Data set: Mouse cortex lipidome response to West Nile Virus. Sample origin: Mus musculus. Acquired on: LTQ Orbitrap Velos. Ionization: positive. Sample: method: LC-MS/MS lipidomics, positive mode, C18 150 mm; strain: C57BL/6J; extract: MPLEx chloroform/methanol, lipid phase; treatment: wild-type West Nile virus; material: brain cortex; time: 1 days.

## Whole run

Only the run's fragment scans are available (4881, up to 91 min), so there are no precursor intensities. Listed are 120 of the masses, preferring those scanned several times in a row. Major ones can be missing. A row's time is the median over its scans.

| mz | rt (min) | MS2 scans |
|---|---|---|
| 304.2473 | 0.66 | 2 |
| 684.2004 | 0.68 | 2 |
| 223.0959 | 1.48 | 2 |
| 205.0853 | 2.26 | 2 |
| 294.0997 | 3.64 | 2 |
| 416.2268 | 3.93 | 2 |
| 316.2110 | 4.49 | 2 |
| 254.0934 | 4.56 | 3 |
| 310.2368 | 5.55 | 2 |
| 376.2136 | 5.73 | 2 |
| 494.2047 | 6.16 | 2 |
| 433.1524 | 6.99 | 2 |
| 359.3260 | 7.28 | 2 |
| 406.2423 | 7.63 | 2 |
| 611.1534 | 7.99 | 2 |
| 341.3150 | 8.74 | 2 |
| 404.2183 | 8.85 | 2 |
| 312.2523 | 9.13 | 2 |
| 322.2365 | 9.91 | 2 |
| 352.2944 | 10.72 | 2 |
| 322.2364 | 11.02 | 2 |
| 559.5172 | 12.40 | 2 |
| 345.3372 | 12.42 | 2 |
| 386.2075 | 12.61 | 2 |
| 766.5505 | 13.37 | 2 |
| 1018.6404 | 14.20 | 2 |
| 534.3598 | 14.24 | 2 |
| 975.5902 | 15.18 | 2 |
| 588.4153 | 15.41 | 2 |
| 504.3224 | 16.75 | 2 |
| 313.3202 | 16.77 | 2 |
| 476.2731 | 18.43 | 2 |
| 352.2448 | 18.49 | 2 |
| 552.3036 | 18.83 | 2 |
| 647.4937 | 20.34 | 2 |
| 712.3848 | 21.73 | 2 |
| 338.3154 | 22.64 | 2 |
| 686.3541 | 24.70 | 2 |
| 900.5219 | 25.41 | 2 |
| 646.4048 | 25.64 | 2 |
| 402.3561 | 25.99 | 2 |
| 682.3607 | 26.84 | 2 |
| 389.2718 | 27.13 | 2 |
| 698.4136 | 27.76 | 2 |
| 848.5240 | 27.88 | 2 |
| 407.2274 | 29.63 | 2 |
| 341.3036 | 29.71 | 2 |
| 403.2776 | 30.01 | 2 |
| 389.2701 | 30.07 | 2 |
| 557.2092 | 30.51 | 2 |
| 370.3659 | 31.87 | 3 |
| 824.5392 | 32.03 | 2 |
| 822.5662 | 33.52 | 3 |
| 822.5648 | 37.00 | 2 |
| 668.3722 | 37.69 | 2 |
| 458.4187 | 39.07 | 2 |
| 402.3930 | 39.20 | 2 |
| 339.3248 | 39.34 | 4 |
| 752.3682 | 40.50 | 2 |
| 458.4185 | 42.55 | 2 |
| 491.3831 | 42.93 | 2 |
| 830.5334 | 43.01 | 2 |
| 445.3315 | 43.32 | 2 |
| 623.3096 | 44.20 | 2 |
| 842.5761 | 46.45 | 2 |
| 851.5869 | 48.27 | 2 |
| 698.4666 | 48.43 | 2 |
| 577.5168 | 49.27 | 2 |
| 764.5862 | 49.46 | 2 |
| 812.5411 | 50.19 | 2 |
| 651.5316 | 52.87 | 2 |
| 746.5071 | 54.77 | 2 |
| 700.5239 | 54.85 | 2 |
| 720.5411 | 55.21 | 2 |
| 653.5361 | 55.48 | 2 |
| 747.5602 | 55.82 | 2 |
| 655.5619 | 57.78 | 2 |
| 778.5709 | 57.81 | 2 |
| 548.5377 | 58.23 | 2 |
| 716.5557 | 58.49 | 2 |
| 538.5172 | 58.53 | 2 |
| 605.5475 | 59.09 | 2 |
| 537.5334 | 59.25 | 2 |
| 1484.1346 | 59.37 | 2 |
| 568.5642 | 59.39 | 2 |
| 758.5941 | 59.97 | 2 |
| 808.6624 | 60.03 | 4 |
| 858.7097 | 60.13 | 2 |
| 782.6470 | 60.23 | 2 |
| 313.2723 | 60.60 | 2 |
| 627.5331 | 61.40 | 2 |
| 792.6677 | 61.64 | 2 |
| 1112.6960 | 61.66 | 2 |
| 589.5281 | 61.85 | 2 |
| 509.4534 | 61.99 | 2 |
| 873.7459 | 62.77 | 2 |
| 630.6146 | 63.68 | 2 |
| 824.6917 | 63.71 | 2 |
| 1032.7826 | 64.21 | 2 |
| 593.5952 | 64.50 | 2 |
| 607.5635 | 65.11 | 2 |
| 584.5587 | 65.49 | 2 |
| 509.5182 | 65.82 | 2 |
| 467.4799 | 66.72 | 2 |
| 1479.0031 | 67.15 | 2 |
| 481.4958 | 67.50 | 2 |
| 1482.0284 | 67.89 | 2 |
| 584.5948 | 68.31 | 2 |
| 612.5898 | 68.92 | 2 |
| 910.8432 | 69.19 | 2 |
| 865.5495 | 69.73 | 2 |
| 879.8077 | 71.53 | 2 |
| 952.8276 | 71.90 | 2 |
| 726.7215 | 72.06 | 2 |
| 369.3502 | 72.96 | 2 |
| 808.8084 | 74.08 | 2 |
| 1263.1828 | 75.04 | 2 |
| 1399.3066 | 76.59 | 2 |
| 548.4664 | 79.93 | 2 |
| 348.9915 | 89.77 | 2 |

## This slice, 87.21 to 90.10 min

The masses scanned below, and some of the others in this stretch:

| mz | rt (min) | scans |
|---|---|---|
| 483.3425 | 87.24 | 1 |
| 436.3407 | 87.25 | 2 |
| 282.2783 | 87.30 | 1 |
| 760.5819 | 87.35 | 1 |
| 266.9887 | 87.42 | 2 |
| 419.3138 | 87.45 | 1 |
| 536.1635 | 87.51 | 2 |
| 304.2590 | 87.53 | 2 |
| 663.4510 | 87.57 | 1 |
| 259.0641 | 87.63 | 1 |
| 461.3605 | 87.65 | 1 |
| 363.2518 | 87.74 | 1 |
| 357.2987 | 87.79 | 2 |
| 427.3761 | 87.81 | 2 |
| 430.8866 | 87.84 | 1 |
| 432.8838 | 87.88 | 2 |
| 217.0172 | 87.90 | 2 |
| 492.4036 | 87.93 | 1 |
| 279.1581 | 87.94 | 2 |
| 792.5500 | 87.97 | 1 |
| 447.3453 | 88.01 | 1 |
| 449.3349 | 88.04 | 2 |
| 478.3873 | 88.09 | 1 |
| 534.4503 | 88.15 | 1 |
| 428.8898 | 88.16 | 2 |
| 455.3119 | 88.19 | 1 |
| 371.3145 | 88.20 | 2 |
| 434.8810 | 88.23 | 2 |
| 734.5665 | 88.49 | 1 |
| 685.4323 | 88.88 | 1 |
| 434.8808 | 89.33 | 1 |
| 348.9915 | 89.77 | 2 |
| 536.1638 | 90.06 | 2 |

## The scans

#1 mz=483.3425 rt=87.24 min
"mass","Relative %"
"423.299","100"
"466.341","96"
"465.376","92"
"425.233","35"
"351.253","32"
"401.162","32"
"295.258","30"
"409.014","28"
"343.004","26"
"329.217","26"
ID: Ion formula probably C29H48NaO4+. A better scan would help confirm this.

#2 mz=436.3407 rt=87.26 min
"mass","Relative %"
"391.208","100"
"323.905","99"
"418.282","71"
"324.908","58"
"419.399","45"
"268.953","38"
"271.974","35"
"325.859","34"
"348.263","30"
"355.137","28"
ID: Ion formula probably C26H46NO4+. Much of the strong signal is not assigned to this ion.

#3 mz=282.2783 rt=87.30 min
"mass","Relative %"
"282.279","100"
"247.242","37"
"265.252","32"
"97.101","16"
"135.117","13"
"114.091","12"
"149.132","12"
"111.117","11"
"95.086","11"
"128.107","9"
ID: A weak lead: FA 18:1 amide, C18H35NO, [M+H]+. Confidence 0.53.
Fragment ions: 95.086 C7H11+ loss of C11H25NO; 97.101 C7H13+ loss of C11H23NO; 111.117 C8H15+ loss of C10H21NO; 114.091 C6H12NO+ loss of C12H24; 128.107 C7H14NO+ loss of C11H22; 135.117 C10H15+; 149.132 C11H17+; 247.242 C18H31+ loss of H2O + NH3; 265.252 C18H33O+ loss of NH3; 282.279 precursor

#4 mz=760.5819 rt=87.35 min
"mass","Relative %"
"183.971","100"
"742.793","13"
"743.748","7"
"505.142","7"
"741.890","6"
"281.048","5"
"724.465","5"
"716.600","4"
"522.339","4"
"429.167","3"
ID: Ion formula C42H83NO8P+; adduct and structure open. A better scan would help confirm this. Much of the strong signal is not assigned to this ion.

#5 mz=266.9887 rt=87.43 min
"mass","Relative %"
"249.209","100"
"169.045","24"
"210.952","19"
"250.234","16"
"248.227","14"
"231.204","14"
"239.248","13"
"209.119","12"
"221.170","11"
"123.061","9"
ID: Likely inorganic or metal-containing ion. A better scan would help confirm this. Confidence 0.78.

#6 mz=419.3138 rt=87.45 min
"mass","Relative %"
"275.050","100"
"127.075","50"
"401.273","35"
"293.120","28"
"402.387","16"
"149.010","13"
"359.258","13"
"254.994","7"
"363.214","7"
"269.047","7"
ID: Ion formula probably C26H43O4+. Much of the strong signal is not assigned to this ion.

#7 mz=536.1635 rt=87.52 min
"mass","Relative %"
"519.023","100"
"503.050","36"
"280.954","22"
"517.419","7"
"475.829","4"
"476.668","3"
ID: Likely siloxane background ion. A better scan would help confirm this. Confidence 0.93.

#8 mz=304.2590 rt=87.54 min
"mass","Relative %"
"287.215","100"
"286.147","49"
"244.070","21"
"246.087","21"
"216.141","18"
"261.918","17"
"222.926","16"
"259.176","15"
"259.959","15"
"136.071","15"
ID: Ion formula probably C18H35NNaO+. This ion alone may not settle the call. Much of the strong signal is not assigned to this ion.

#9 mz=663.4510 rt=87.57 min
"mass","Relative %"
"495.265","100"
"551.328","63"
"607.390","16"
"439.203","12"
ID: Likely Tris(2,4-di-tert-butylphenyl)phosphate, CC(C)(C)c1ccc(OP(=O)(Oc2ccc(C(C)(C)C)cc2C(C)(C)C)Oc2ccc(C(C)(C)C)cc2C(C)(C)C)c(C(C)(C)C)c1 (C42H63O4P, [M+H]+). Confidence 0.80.
Ranked candidates for C42H63O4P [M+H]+: Tris(2,4-di-tert-butylphenyl)phosphate, CC(C)(C)c1ccc(OP(=O)(Oc2ccc(C(C)(C)C)cc2C(C)(C)C)Oc2ccc(C(C)(C)C)cc2C(C)(C)C)c(C(C)(C)C)c1 80%; tris(3,5-ditert-butylphenyl) phosphate, CC(C)(C)c1cc(OP(=O)(Oc2cc(C(C)(C)C)cc(C(C)(C)C)c2)Oc2cc(C(C)(C)C)cc(C(C)(C)C)c2)cc(C(C)(C)C)c1 4%; not listed 16%
Fragment ions: 439.203 C26H32O4P+; 495.265 C30H40O4P+ loss of C12H24; 551.328 C34H48O4P+ loss of C8H16; 607.390 C38H56O4P+ loss of C4H8

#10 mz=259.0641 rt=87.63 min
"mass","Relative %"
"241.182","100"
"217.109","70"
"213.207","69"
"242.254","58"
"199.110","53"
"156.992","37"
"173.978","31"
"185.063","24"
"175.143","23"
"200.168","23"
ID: Formula: undetermined. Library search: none.

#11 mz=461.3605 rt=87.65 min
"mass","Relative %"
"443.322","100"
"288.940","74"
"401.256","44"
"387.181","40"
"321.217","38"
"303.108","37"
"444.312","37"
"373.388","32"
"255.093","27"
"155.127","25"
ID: Ion formula probably C29H49O4+. A better scan would help confirm this. Much of the strong signal is not assigned to this ion.

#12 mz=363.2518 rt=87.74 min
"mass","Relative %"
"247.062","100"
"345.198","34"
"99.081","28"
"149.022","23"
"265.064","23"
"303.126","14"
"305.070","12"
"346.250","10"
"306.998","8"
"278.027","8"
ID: Ion formula probably C22H35O4+. Much of the strong signal is not assigned to this ion.

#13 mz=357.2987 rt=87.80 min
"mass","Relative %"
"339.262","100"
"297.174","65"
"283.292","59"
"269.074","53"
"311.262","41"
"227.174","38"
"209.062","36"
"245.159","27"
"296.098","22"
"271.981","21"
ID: Ion formula probably C21H41O4+. A better scan would help confirm this. Much of the strong signal is not assigned to this ion.

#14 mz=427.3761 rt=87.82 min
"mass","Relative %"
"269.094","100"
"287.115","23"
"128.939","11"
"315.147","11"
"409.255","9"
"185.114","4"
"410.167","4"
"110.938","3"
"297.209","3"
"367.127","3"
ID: Ion formula C26H51O4+; adduct and structure open. A better scan would help confirm this. Much of the strong signal is not assigned to this ion.

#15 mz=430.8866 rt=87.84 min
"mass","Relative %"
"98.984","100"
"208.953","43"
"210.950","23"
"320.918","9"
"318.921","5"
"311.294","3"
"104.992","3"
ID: Likely inorganic or metal-containing ion. Confidence 0.80.

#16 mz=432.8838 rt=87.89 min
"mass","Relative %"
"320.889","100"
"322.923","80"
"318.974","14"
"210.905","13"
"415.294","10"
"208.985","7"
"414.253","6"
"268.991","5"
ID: Likely inorganic or metal-containing ion. Confidence 0.80.

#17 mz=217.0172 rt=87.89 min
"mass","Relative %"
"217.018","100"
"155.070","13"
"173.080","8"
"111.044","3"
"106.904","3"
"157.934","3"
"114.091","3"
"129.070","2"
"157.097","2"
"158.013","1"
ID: Small ions: 111.044 C6H7O2+. Formula: undetermined. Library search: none.

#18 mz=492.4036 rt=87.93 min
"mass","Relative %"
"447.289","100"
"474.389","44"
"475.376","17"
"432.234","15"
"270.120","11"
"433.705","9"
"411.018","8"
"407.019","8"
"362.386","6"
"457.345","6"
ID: Ion formula probably C30H54NO4+.

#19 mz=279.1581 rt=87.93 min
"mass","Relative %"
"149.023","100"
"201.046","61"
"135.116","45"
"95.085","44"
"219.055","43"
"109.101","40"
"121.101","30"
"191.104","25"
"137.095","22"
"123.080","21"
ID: Likely formula C16H22O4 ([M+H]+, ion C16H23O4+). Confidence 0.97.
Fragment ions: 95.085 C7H11+ loss of C9H12O4; 109.101 C8H13+ loss of C8H10O4; 121.101 C9H13+ loss of C7H10O4; 123.080 C8H11O+ loss of C8H12O3; 135.116 C10H15+ loss of C6H8O4; 137.095 C9H13O+ loss of C7H10O3; 149.023 C8H5O3+ loss of C8H18O

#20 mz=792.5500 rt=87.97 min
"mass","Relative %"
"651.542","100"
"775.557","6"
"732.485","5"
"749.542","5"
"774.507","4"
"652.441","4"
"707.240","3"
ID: Ion formula probably C45H79NO8P+. A better scan would help confirm this.

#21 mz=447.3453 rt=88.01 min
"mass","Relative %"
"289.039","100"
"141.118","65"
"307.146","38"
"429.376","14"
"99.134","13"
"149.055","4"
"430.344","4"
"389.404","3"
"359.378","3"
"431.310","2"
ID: Ion formula probably C28H47O4+. A better scan would help confirm this. Much of the strong signal is not assigned to this ion.

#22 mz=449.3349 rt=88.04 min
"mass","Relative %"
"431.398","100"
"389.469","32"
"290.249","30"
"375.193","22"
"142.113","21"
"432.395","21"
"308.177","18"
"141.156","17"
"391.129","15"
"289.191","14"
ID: Ion formula probably C26H45N2O4+. A better scan would help confirm this.

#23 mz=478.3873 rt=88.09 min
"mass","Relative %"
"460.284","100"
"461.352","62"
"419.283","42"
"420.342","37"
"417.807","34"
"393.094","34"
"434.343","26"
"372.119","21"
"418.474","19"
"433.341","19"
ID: Ion formula probably C29H52NO4+. A better scan would help confirm this.

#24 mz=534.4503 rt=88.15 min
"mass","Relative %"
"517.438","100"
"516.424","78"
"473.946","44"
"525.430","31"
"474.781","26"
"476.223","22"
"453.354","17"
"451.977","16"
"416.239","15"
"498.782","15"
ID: Ion formula probably C33H60NO4+. A better scan would help confirm this. Much of the strong signal is not assigned to this ion.

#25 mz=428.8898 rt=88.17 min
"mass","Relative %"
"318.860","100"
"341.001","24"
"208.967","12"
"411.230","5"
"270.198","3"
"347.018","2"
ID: Likely inorganic or metal-containing ion. Confidence 0.80.

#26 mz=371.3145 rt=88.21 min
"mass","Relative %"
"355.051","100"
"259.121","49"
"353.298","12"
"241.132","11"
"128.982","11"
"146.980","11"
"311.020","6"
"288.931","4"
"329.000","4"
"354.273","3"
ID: Ion formula C22H43O4+; adduct and structure open. A better scan would help confirm this. Much of the strong signal is not assigned to this ion.

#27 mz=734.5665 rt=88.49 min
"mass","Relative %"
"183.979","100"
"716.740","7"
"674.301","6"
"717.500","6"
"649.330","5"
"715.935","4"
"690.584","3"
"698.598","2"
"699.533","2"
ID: Ion formula C40H81NO8P+; adduct and structure open. Confidence 0.98.

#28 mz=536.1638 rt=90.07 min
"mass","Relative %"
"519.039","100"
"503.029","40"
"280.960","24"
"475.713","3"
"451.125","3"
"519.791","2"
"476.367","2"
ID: Likely siloxane background ion. A better scan would help confirm this. Confidence 0.93.

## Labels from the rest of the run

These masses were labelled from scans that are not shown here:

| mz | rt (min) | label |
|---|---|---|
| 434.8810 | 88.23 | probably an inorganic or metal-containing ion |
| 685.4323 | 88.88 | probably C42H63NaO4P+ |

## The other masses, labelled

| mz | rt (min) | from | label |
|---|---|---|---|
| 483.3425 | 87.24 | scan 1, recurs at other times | tentatively C29H48NaO4+ (perhaps background, or a peak's tail) |
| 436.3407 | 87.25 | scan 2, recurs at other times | tentatively C26H46NO4+ (the spectrum may be mixed) (perhaps background, or a peak's tail) |
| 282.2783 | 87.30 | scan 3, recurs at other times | tentatively FA 18:1 amide, C18H35NO [M+H]+, usually a lab contaminant (perhaps background, or a peak's tail) |
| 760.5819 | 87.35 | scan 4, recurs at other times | probably C42H83NO8P+ (the spectrum may be mixed) (perhaps background, or a peak's tail) |
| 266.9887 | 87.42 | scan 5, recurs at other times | probably an inorganic or metal-containing ion (perhaps background, or a peak's tail) |
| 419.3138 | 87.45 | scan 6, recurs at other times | tentatively C26H43O4+ (the spectrum may be mixed) (perhaps background, or a peak's tail) |
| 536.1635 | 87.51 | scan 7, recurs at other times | probably a siloxane background ion (perhaps background, or a peak's tail) |
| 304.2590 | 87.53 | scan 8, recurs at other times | tentatively C18H35NNaO+ (the spectrum may be mixed) (perhaps background, or a peak's tail) |
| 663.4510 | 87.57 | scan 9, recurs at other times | likely Tris(2,4-di-tert-butylphenyl)phosphate, C42H63O4P [M+H]+, usually a lab contaminant (perhaps background, or a peak's tail) |
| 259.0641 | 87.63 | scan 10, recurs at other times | unknown (perhaps background, or a peak's tail) |
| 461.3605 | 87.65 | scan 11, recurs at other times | tentatively C29H49O4+ (the spectrum may be mixed) (perhaps background, or a peak's tail) |
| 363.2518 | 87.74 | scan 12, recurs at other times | tentatively C22H35O4+ (the spectrum may be mixed) (perhaps background, or a peak's tail) |
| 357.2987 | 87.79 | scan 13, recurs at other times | tentatively C21H41O4+ (the spectrum may be mixed) (perhaps background, or a peak's tail) |
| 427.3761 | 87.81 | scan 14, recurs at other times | probably C26H51O4+ (the spectrum may be mixed) (perhaps background, or a peak's tail) |
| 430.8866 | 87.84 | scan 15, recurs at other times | probably an inorganic or metal-containing ion (perhaps background, or a peak's tail) |
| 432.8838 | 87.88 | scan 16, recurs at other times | probably an inorganic or metal-containing ion (perhaps background, or a peak's tail) |
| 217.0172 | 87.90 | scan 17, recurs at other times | unknown (perhaps background, or a peak's tail) |
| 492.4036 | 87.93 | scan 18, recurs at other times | tentatively C30H54NO4+ (perhaps background, or a peak's tail) |
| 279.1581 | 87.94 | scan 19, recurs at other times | probably C16H22O4 [M+H]+ (perhaps background, or a peak's tail) |
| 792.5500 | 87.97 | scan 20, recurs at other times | tentatively C45H79NO8P+ (perhaps background, or a peak's tail) |
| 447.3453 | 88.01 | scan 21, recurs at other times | tentatively C28H47O4+ (the spectrum may be mixed) (perhaps background, or a peak's tail) |
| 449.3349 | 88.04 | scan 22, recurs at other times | tentatively C26H45N2O4+ (perhaps background, or a peak's tail) |
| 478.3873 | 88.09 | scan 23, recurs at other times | tentatively C29H52NO4+ (perhaps background, or a peak's tail) |
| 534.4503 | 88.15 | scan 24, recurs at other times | tentatively C33H60NO4+ (the spectrum may be mixed) (perhaps background, or a peak's tail) |
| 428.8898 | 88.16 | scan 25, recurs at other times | probably an inorganic or metal-containing ion (perhaps background, or a peak's tail) |
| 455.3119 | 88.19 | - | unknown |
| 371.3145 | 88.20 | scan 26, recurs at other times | probably C22H43O4+ (the spectrum may be mixed) (perhaps background, or a peak's tail) |
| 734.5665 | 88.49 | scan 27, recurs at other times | C40H81NO8P+ (perhaps background, or a peak's tail) |
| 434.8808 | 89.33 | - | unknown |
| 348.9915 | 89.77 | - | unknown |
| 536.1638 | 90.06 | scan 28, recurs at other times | probably a siloxane background ion (perhaps background, or a peak's tail) |